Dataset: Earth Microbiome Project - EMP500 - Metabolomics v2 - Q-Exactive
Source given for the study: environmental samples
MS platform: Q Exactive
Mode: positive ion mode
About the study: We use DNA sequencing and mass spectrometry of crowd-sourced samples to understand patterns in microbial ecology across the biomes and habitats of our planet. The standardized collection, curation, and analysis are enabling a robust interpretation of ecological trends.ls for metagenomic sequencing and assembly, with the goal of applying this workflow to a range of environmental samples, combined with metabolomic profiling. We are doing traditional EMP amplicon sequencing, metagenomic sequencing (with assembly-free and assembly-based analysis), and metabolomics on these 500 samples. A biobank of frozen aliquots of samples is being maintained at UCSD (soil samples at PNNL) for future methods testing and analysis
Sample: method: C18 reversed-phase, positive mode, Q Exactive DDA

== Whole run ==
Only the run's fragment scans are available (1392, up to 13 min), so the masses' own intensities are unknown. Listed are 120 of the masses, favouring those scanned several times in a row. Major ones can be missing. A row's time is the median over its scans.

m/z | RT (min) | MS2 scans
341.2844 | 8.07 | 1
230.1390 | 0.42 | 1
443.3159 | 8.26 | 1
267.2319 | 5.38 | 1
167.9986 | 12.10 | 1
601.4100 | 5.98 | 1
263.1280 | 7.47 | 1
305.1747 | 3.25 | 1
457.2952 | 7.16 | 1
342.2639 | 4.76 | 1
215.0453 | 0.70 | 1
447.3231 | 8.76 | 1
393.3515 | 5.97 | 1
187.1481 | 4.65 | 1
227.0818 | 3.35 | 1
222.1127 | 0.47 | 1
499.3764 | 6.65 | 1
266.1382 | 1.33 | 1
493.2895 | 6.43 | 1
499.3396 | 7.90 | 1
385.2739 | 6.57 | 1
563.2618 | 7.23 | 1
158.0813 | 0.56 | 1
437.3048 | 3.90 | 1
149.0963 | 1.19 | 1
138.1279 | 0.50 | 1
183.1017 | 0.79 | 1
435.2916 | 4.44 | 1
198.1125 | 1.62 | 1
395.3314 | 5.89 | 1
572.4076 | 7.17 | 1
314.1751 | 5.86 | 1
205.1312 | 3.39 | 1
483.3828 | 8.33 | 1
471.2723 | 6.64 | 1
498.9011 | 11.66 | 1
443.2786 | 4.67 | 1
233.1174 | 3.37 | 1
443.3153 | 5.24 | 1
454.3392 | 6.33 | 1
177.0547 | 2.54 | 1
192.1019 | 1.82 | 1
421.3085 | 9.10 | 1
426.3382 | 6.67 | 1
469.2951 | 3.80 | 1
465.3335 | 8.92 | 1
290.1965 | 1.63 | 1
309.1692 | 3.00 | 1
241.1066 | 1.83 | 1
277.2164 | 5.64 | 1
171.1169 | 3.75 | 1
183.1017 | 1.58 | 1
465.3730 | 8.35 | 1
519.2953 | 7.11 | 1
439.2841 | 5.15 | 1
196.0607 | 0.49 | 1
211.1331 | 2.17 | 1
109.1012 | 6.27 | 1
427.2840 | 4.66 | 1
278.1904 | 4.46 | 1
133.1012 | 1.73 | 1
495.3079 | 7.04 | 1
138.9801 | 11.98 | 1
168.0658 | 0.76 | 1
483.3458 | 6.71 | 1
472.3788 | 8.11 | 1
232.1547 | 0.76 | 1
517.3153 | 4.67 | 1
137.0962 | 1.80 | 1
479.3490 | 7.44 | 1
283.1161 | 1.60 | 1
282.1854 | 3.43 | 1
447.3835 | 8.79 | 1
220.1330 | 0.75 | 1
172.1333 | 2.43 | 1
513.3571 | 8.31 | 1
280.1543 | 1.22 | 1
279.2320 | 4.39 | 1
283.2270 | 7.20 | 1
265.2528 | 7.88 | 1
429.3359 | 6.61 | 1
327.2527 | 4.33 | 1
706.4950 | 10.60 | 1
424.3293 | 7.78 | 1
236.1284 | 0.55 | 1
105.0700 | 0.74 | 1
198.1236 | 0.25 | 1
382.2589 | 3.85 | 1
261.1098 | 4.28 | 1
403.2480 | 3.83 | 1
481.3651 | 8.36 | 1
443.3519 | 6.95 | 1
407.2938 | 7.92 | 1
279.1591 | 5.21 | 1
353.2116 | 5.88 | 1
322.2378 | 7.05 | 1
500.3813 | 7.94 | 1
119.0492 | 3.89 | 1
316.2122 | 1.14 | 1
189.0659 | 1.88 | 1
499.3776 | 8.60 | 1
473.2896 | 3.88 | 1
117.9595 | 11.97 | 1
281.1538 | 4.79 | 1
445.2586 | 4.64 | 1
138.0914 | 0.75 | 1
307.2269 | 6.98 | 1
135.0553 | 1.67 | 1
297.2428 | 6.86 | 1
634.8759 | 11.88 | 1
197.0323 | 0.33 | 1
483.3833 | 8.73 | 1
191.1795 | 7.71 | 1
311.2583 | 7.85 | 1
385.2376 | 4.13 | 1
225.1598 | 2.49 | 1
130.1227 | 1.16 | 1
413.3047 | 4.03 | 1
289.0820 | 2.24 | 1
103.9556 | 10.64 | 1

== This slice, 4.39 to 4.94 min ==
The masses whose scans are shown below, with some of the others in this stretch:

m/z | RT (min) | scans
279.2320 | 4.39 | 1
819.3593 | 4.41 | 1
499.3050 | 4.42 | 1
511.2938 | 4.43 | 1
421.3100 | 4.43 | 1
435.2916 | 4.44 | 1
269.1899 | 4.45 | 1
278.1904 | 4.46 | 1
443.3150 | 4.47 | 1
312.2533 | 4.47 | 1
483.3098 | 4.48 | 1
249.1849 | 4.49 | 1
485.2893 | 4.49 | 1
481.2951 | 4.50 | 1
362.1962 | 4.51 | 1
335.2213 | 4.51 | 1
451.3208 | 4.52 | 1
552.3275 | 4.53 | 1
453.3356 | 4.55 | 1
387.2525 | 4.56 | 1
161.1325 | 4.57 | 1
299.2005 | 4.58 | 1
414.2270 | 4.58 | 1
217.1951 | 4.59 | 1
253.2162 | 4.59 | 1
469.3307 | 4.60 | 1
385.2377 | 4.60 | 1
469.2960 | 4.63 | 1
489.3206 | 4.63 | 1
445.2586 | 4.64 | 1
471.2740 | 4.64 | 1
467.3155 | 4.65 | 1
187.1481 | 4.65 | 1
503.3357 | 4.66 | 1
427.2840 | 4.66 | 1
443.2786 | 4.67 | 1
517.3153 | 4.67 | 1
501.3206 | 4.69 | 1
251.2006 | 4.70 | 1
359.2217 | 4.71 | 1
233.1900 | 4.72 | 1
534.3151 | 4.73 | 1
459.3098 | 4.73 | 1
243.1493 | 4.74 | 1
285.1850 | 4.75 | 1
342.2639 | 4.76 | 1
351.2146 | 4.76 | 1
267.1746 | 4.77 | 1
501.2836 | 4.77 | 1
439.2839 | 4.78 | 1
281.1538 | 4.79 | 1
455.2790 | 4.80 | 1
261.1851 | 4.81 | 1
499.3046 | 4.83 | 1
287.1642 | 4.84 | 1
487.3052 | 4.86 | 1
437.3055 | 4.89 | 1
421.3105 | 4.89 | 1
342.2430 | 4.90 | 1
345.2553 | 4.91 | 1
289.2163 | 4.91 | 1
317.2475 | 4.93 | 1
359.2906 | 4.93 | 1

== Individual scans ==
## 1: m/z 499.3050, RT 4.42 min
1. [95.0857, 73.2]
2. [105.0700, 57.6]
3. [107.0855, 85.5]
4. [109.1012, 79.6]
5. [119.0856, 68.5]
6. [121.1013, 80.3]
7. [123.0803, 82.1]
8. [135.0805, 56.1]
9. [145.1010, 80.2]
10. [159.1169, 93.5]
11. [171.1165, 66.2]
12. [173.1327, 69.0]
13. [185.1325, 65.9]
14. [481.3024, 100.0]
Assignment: Ion formula C30H43O6+; adduct and structure open.
Peaks:
95.0857 = C7H11+
105.0700 = C8H9+
107.0855 = C8H11+
109.1012 = C8H13+
119.0856 = C9H11+
123.0803 = C8H11O+
135.0805 = C9H11O+
185.1325 = C14H17+

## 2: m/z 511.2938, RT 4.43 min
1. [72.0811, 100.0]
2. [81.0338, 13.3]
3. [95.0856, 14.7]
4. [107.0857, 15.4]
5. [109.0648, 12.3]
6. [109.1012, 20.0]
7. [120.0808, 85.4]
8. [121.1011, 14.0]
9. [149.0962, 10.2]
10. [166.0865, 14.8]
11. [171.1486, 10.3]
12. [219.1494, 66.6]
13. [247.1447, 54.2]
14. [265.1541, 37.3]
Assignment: [M+H]+ of C28H38N4O5; a weak lead is Bilaid A, CC(C)C(NC(=O)C(N)Cc1ccccc1)C(=O)NC(C(=O)NC(Cc1ccccc1)C(=O)O)C(C)C or something close to it.
Peaks:
72.0811 = C4H10N+
81.0338 = C5H5O+
95.0856 = C7H11+
107.0857 = C8H11+
109.0648 = C7H9O+
109.1012 = C8H13+
120.0808 = C8H10N+
149.0962 = C10H13O+
166.0865 = C9H12NO2+
171.1486 = C9H19N2O+
219.1494 = C13H19N2O+
247.1447 = C14H19N2O2+
265.1541 = C14H21N2O3+

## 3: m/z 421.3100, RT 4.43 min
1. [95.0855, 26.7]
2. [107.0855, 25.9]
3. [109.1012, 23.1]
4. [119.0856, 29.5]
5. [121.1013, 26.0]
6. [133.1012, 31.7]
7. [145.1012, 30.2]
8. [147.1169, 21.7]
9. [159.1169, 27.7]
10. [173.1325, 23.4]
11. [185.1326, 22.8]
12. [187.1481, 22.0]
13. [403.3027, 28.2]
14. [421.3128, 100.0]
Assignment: Ion formula C29H41O2+; adduct and structure open.
Peaks:
95.0855 = C7H11+
107.0855 = C8H11+
109.1012 = C8H13+
119.0856 = C9H11+
185.1326 = C14H17+
421.3128 = precursor

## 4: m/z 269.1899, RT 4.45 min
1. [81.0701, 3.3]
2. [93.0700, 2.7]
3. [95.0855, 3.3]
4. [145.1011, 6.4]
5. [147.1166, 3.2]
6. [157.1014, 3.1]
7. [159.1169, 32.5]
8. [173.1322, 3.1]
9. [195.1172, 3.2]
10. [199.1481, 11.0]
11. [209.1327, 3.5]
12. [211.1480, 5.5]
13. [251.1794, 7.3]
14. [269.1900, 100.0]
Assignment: Ion formula C19H25O+; adduct and structure open. Likely class: Steroids and steroid derivatives.
Peaks:
81.0701 = C6H9+
93.0700 = C7H9+
95.0855 = C7H11+
195.1172 = C15H15+
199.1481 = C15H19+
209.1327 = C16H17+
211.1480 = C16H19+
251.1794 = C19H23+
269.1900 = precursor

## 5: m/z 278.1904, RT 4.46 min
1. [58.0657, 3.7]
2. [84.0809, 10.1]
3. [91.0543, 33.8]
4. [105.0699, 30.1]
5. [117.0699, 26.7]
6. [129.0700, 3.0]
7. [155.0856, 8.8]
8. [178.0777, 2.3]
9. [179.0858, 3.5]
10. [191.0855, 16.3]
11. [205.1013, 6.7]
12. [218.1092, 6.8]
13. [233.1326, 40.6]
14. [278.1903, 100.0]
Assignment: C20H23N, seen as [M+H]+. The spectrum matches Amitriptyline, c12ccccc1CCc1ccccc1C2=CCCN(C)C (MSI level 2).
Peaks:
58.0657 = C3H8N+ dimethyliminium
84.0809 = C5H10N+
91.0543 = C7H7+ benzyl/tropylium
105.0699 = C8H9+
117.0699 = C9H9+
129.0700 = C10H9+
155.0856 = C12H11+
179.0858 = C14H11+
191.0855 = C15H11+
205.1013 = C16H13+ (*C=C1c2ccccc2CCc2ccccc21)
218.1092 = C17H14+•
233.1326 = C18H17+
278.1903 = precursor

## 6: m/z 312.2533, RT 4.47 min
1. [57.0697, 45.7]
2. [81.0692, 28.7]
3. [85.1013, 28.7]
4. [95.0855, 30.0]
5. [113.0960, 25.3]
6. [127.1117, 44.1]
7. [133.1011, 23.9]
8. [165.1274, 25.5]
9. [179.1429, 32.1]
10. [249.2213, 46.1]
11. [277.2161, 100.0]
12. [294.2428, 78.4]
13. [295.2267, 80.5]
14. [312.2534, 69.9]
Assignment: Ion formula C18H34NO3+; adduct and structure open.
Peaks:
57.0697 = C4H9+
81.0692 = C6H9+
85.1013 = C6H13+
95.0855 = C7H11+
113.0960 = C7H13O+
127.1117 = C8H15O+
165.1274 = C11H17O+
179.1429 = C12H19O+
249.2213 = C17H29O+
277.2161 = C18H29O2+
294.2428 = C18H32NO2+
295.2267 = C18H31O3+
312.2534 = precursor

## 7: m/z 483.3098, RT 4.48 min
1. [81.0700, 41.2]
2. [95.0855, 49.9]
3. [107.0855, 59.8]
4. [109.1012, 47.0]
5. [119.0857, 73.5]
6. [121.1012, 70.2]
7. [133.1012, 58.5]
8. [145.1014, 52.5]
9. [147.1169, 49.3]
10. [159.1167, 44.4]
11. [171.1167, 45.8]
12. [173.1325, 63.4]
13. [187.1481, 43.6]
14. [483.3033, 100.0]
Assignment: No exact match. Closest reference: a known compound, CC1(C(=O)O)CCC2(C)CCC3(C)C(=C2C1)CC(=O)C1C2(C)CCC(=O)C(C)(C)C2CCC13C ([M+H]+ 469.3312), shifted by +13.9793 (+O -H2). (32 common, 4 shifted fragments) Likely C30H42O5, observed as [M+H]+. Most simply CH2 oxidized to a carbonyl, position undetermined. The scaffold is a hypothesis.
Peaks:
81.0700 = C6H9+
95.0855 = C7H11+
107.0855 = C8H11+
109.1012 = C8H13+
119.0857 = C9H11+

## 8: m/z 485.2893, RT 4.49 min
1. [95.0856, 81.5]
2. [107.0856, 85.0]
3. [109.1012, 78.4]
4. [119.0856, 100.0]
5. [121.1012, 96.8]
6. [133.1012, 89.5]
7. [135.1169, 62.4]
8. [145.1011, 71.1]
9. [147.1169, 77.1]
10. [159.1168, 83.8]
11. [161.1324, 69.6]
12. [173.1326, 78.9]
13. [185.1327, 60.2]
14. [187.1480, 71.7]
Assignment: Ion formula C29H41O6+; adduct and structure open.
Peaks:
95.0856 = C7H11+
107.0856 = C8H11+
109.1012 = C8H13+
119.0856 = C9H11+
185.1327 = C14H17+

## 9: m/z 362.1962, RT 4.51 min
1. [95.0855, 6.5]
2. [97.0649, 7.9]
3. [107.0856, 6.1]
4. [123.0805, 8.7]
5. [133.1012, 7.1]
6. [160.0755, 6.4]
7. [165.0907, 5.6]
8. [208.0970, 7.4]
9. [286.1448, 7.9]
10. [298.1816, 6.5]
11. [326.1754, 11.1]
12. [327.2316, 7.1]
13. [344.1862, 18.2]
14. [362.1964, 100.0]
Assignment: Ion formula C20H28NO5+; adduct and structure open.
Peaks:
95.0855 = C7H11+
97.0649 = C6H9O+
107.0856 = C8H11+
123.0805 = C8H11O+
160.0755 = C10H10NO+
165.0907 = C10H13O2+
208.0970 = C11H14NO3+
286.1448 = C17H20NO3+
326.1754 = C20H24NO3+
344.1862 = C20H26NO4+
362.1964 = precursor

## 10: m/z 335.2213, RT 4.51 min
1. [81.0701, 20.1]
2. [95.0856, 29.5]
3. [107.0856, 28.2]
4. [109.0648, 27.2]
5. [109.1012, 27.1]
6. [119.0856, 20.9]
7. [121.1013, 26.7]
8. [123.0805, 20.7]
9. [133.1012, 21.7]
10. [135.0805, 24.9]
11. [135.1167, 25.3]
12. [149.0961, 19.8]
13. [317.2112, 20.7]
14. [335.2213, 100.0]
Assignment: Level 3: related to the [M+H]+ ion of 5-(1,2,4a,5-tetramethyl-7-oxo-3,4,8,8a-tetrahydro-2H-naphthalen-1-yl)-3-methylpentanoic acid, CC1=CC(=O)CC2C1(C)CCC(C)C2(C)CCC(C)CC(=O)O, with +O -H2 (+13.9793 Da). (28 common, 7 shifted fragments) Formula C20H30O4, [M+H]+. The formula is firmer than the structure.
Peaks:
81.0701 = C6H9+
95.0856 = C7H11+
107.0856 = C8H11+
109.0648 = C7H9O+
109.1012 = C8H13+
119.0856 = C9H11+
123.0805 = C8H11O+
135.0805 = C9H11O+
149.0961 = C10H13O+
317.2112 = C20H29O3+
335.2213 = precursor

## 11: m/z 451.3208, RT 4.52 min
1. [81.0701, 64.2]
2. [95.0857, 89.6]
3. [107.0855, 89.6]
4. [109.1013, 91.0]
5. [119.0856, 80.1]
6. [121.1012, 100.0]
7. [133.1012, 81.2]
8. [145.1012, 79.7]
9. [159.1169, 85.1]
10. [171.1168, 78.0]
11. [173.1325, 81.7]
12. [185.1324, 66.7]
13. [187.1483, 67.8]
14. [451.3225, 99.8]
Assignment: Ion formula C30H43O3+; adduct and structure open.
Peaks:
81.0701 = C6H9+
95.0857 = C7H11+
107.0855 = C8H11+
109.1013 = C8H13+
119.0856 = C9H11+
185.1324 = C14H17+
451.3225 = precursor

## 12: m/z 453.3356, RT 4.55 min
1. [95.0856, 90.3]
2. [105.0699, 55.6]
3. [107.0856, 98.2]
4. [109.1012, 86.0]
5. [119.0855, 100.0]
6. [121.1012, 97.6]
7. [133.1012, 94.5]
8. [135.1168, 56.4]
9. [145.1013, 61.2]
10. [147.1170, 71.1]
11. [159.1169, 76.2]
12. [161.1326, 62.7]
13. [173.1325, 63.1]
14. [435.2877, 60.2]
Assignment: Ion formula C30H45O3+; adduct and structure open.
Peaks:
95.0856 = C7H11+
105.0699 = C8H9+
107.0856 = C8H11+
109.1012 = C8H13+
119.0855 = C9H11+

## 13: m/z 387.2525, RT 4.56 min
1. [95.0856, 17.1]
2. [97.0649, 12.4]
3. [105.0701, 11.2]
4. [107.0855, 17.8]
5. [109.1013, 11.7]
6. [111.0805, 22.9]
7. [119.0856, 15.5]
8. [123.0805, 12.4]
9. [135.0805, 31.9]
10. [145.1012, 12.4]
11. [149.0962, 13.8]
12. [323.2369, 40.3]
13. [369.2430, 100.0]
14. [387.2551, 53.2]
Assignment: Ion formula C24H35O4+; adduct and structure open.
Peaks:
95.0856 = C7H11+
97.0649 = C6H9O+
105.0701 = C8H9+
107.0855 = C8H11+
109.1013 = C8H13+
111.0805 = C7H11O+
119.0856 = C9H11+
123.0805 = C8H11O+
135.0805 = C9H11O+
149.0962 = C10H13O+
323.2369 = C23H31O+
369.2430 = C24H33O3+
387.2551 = precursor

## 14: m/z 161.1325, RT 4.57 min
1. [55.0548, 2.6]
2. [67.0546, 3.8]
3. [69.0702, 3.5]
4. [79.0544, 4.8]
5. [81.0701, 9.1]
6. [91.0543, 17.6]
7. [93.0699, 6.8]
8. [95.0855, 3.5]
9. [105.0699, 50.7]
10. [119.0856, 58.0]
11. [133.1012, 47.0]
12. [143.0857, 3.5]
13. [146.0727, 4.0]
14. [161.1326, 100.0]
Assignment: Ion formula C12H17+; adduct and structure open.
Peaks:
55.0548 = C4H7+
67.0546 = C5H7+
69.0702 = C5H9+
79.0544 = C6H7+
81.0701 = C6H9+
91.0543 = C7H7+
93.0699 = C7H9+
95.0855 = C7H11+
105.0699 = C8H9+
119.0856 = C9H11+

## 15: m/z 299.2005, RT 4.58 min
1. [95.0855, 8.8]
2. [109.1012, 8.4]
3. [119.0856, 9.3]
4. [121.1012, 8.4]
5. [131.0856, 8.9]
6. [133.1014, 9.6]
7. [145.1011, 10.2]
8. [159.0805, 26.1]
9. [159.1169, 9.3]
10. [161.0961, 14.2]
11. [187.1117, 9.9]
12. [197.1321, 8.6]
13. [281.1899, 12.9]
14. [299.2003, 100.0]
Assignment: Comes out with scan 10, and the two masses fit one molecule, C20H30O4, as [M+H]+ there and [M+H-2H2O]+ here. The ion is then C20H27O2+.
Peaks:
95.0855 = C7H11+
109.1012 = C8H13+
119.0856 = C9H11+
159.0805 = C11H11O+
161.0961 = C11H13O+
187.1117 = C13H15O+
197.1321 = C15H17+
281.1899 = C20H25O+
299.2003 = precursor

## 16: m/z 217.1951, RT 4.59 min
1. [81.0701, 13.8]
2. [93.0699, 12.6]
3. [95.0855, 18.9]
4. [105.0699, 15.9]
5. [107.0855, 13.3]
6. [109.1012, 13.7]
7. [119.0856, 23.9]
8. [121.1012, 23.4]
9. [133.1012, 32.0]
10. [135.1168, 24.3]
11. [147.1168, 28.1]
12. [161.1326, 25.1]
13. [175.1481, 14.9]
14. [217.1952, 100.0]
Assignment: Ion formula C16H25+; adduct and structure open.
Peaks:
81.0701 = C6H9+
93.0699 = C7H9+
95.0855 = C7H11+
105.0699 = C8H9+
107.0855 = C8H11+
109.1012 = C8H13+
119.0856 = C9H11+
217.1952 = precursor

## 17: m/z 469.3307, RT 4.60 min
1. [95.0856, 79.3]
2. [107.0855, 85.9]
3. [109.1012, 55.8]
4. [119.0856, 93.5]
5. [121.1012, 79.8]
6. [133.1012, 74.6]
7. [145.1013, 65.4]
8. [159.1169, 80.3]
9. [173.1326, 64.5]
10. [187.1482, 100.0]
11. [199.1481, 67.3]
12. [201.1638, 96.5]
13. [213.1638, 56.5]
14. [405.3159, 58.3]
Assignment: Level 3: related to the [M+H]+ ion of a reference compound, C=C(C)C1CCC2(C(=O)O)CCC3(C)C(CCC4C5(C)CCC(=O)C(C)(C)C5C(O)CC43C)C12, with -H2 (-2.0157 Da). (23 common, 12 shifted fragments) That gives C30H44O4 ([M+H]+). Likely change: two fewer hydrogens (one more ring or double bond). The scaffold is a hypothesis.
Peaks:
95.0856 = C7H11+
107.0855 = C8H11+
109.1012 = C8H13+
119.0856 = C9H11+
199.1481 = C15H19+
201.1638 = C15H21+
213.1638 = C16H21+
405.3159 = C29H41O+

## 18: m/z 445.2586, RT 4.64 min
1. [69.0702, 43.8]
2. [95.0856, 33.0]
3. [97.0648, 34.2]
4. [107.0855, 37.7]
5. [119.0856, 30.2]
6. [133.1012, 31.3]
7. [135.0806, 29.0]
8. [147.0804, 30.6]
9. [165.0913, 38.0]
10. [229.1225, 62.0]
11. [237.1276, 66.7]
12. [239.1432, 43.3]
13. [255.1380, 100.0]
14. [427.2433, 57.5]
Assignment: Tentative composition C26H37O6+.
Peaks:
69.0702 = C5H9+
95.0856 = C7H11+
97.0648 = C6H9O+
107.0855 = C8H11+
119.0856 = C9H11+
135.0806 = C9H11O+
147.0804 = C10H11O+
165.0913 = C10H13O2+
229.1225 = C15H17O2+
237.1276 = C17H17O+
239.1432 = C17H19O+
255.1380 = C17H19O2+

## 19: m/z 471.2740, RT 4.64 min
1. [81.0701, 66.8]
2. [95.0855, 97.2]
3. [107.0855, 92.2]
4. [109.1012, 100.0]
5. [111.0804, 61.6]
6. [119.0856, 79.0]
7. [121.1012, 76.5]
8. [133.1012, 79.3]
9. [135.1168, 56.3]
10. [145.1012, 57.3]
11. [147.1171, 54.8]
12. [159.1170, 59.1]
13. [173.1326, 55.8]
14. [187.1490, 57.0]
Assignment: Ion formula C28H39O6+; adduct and structure open.
Peaks:
81.0701 = C6H9+
95.0855 = C7H11+
107.0855 = C8H11+
109.1012 = C8H13+
111.0804 = C7H11O+
119.0856 = C9H11+

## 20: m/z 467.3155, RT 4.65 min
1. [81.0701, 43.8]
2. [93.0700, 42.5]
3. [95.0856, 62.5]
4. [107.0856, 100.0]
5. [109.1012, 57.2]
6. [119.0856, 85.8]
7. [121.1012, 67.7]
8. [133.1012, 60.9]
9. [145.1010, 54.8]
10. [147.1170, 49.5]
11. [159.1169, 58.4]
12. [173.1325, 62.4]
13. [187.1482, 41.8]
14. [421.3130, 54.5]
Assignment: Small ions: 119.0856 C9H11+, 109.1012 C8H13+, 107.0856 C8H11+, 95.0856 C7H11+, 93.0700 C7H9+, 81.0701 C6H9+.

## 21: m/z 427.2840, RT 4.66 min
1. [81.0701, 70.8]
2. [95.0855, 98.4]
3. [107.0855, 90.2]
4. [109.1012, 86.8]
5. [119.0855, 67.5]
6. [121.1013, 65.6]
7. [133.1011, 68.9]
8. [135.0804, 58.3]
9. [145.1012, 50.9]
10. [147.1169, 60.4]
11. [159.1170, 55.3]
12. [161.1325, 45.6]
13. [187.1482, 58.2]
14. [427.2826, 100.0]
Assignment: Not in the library, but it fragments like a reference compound (CC1(C(=O)O)CCC2(C)CCC3(C)C(=C2C1)CC(=O)C1C2(C)CCC(=O)C(C)(C)C2CCC13C) offset by -42.0470 = -C3H6. (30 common, 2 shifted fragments) That gives C27H38O4 ([M+H]+). The link is tentative.
Peaks:
81.0701 = C6H9+
95.0855 = C7H11+
107.0855 = C8H11+
109.1012 = C8H13+
119.0855 = C9H11+
135.0804 = C9H11O+
427.2826 = precursor

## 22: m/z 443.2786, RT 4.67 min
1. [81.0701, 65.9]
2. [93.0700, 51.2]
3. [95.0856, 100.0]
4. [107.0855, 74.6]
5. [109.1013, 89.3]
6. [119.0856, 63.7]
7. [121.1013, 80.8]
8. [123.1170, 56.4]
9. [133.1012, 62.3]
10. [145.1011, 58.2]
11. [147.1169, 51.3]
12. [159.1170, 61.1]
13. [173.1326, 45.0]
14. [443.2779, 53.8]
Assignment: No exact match. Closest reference: Bufalin, CC12CCC(O)CC1CCC1C2CCC2(C)C(c3ccc(=O)oc3)CCC12O ([M+H]+ 387.2530), shifted by +56.0262 (+C3H4O). (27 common, 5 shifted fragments) That gives C27H38O5 ([M+H]+). The link is tentative.
Peaks:
81.0701 = C6H9+
93.0700 = C7H9+
95.0856 = C7H11+
107.0855 = C8H11+
109.1013 = C8H13+
119.0856 = C9H11+
443.2779 = precursor

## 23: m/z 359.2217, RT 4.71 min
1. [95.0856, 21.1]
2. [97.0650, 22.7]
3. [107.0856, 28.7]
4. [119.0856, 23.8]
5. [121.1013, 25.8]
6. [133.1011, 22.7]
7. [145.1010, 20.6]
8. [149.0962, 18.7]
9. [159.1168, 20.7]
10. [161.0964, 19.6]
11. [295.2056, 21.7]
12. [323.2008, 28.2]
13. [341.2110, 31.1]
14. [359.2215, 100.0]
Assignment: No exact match. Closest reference: 7-ethenyl-1,4a,7-trimethyl-6-oxo-2,3,4,8,8a,9,10,10a-octahydrophenanthrene-1-carboxylic acid, C=CC1(C)CC2CCC3C(C)(C(=O)O)CCCC3(C)C2=CC1=O ([M+H]+ 317.2111), shifted by +42.0106 (+C2H2O). (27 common, 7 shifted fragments) That gives C22H30O4 ([M+H]+). The scaffold is a hypothesis.
Peaks:
95.0856 = C7H11+
107.0856 = C8H11+
119.0856 = C9H11+
149.0962 = C10H13O+
161.0964 = C11H13O+
295.2056 = C21H27O+
359.2215 = precursor

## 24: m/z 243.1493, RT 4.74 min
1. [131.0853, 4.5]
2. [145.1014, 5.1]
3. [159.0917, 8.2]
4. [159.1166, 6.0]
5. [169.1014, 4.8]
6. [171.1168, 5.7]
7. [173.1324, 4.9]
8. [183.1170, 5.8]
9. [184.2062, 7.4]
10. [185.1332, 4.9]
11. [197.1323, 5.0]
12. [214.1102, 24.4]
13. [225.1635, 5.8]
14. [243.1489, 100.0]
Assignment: Tentative composition C15H19N2O+.
Peaks:
159.0917 = C10H11N2+
169.1014 = C13H13+
183.1170 = C14H15+
185.1332 = C14H17+
214.1102 = C13H14N2O+•
243.1489 = precursor

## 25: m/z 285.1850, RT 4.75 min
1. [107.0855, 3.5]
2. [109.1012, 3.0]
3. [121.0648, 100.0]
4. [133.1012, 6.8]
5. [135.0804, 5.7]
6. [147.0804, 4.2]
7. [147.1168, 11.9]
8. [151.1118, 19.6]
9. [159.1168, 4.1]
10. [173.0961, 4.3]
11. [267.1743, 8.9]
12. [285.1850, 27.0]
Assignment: [M+H]+ of Androsta-1,4-Dien-3,17-Dione (C19H24O2); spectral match. CC12C=CC(=O)C=C1CCC1C2CCC2(C)C(=O)CCC12.
Peaks:
107.0855 = C8H11+
109.1012 = C8H13+
121.0648 = C8H9O+
135.0804 = C9H11O+
147.0804 = C10H11O+
151.1118 = C10H15O+
173.0961 = C12H13O+
267.1743 = C19H23O+
285.1850 = precursor

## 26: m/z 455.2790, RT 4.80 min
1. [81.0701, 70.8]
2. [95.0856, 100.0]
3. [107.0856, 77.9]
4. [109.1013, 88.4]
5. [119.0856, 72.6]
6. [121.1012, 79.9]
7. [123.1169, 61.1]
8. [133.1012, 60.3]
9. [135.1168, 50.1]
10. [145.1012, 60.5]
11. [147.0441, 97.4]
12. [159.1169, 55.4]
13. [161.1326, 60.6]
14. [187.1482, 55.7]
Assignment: Tentative composition C28H39O5+.
Peaks:
81.0701 = C6H9+
95.0856 = C7H11+
107.0856 = C8H11+
109.1013 = C8H13+
119.0856 = C9H11+
147.0441 = C9H7O2+

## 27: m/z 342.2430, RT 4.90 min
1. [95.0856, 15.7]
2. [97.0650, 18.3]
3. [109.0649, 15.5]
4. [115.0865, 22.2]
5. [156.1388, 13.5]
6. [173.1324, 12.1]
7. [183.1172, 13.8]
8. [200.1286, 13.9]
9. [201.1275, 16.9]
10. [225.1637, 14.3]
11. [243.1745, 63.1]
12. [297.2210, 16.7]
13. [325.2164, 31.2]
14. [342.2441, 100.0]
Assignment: Tentative composition C22H32NO2+.
Peaks:
95.0856 = C7H11+
97.0650 = C6H9O+
109.0649 = C7H9O+
156.1388 = C9H18NO+
183.1172 = C14H15+
201.1275 = C14H17O+
225.1637 = C17H21+
243.1745 = C17H23O+
297.2210 = C21H29O+
325.2164 = C22H29O2+
342.2441 = precursor

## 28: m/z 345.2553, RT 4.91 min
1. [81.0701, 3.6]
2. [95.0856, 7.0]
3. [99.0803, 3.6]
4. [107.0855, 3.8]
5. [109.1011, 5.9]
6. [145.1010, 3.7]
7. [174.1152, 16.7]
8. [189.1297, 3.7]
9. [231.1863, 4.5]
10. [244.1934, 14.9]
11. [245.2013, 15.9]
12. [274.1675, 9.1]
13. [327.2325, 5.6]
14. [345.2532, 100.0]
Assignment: Small ions: 109.1011 C8H13+, 107.0855 C8H11+, 99.0803 C6H11O+, 95.0856 C7H11+, 81.0701 C6H9+.

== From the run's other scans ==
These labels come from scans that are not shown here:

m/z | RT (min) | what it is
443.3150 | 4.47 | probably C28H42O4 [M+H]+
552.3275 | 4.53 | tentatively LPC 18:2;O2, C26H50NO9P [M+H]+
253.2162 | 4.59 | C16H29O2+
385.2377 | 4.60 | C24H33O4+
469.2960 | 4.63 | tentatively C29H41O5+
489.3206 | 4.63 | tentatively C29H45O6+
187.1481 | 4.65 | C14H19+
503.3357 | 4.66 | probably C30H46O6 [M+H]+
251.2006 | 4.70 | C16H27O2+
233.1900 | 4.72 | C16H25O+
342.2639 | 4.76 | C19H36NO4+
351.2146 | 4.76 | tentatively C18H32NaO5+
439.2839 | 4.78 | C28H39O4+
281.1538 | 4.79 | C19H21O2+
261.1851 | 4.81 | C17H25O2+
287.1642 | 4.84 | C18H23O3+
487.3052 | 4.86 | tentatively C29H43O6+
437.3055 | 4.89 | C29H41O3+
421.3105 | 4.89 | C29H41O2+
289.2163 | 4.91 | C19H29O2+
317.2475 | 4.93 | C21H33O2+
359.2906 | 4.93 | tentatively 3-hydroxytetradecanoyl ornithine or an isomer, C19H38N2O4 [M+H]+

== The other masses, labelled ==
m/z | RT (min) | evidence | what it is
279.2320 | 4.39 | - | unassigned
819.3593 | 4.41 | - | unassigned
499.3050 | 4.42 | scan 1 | C30H43O6+
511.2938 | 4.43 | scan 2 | tentatively Bilaid A or an isomer, C28H38N4O5 [M+H]+
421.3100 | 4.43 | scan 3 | C29H41O2+
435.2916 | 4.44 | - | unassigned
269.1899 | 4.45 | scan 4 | C19H25O+
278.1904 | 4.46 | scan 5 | putatively Amitriptyline, C20H23N [M+H]+
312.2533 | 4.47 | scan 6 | C18H34NO3+
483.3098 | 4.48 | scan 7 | probably C30H42O5 [M+H]+
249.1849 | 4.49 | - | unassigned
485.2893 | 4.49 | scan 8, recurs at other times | C29H41O6+ (perhaps background, or a peak's tail)
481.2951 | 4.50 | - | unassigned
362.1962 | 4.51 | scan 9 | C20H28NO5+
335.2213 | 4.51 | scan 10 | probably C20H30O4 [M+H]+
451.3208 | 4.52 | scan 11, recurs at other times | C30H43O3+ (perhaps background, or a peak's tail)
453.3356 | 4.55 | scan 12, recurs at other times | C30H45O3+ (perhaps background, or a peak's tail)
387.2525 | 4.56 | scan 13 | C24H35O4+
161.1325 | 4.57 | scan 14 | C12H17+
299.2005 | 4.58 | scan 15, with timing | probably [M+H-2H2O]+ of the molecule that gives 335.2213 (C20H30O4)
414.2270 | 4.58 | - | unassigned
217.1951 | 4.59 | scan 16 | C16H25+
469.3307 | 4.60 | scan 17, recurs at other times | probably C30H44O4 [M+H]+ (perhaps background, or a peak's tail)
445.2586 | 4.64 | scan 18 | tentatively C26H37O6+
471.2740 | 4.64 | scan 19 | C28H39O6+
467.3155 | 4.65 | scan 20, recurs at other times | unassigned (perhaps background, or a peak's tail)
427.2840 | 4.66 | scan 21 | probably C27H38O4 [M+H]+
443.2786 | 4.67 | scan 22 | probably C27H38O5 [M+H]+
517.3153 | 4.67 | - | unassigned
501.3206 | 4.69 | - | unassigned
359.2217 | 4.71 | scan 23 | probably C22H30O4 [M+H]+
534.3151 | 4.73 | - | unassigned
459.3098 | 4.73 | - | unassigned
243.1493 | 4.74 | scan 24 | tentatively C15H19N2O+
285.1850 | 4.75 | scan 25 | putatively Androsta-1,4-Dien-3,17-Dione, C19H24O2 [M+H]+
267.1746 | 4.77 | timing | probably [M+H-H2O]+ of the molecule that gives 285.1850 (putatively Androsta-1,4-Dien-3,17-Dione)
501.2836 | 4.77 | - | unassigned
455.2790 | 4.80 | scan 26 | tentatively C28H39O5+
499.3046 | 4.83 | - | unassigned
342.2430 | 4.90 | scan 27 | tentatively C22H32NO2+
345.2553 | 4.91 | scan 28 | unassigned

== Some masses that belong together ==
- At 4.51 min, 2 masses probably come from one molecule, C20H30O4: 335.2213 [M+H]+ and 299.2005 [M+H-2H2O]+.
- At 4.75 min, 2 masses probably come from one molecule, putatively Androsta-1,4-Dien-3,17-Dione (C19H24O2): 285.1850 [M+H]+ and 267.1746 [M+H-H2O]+.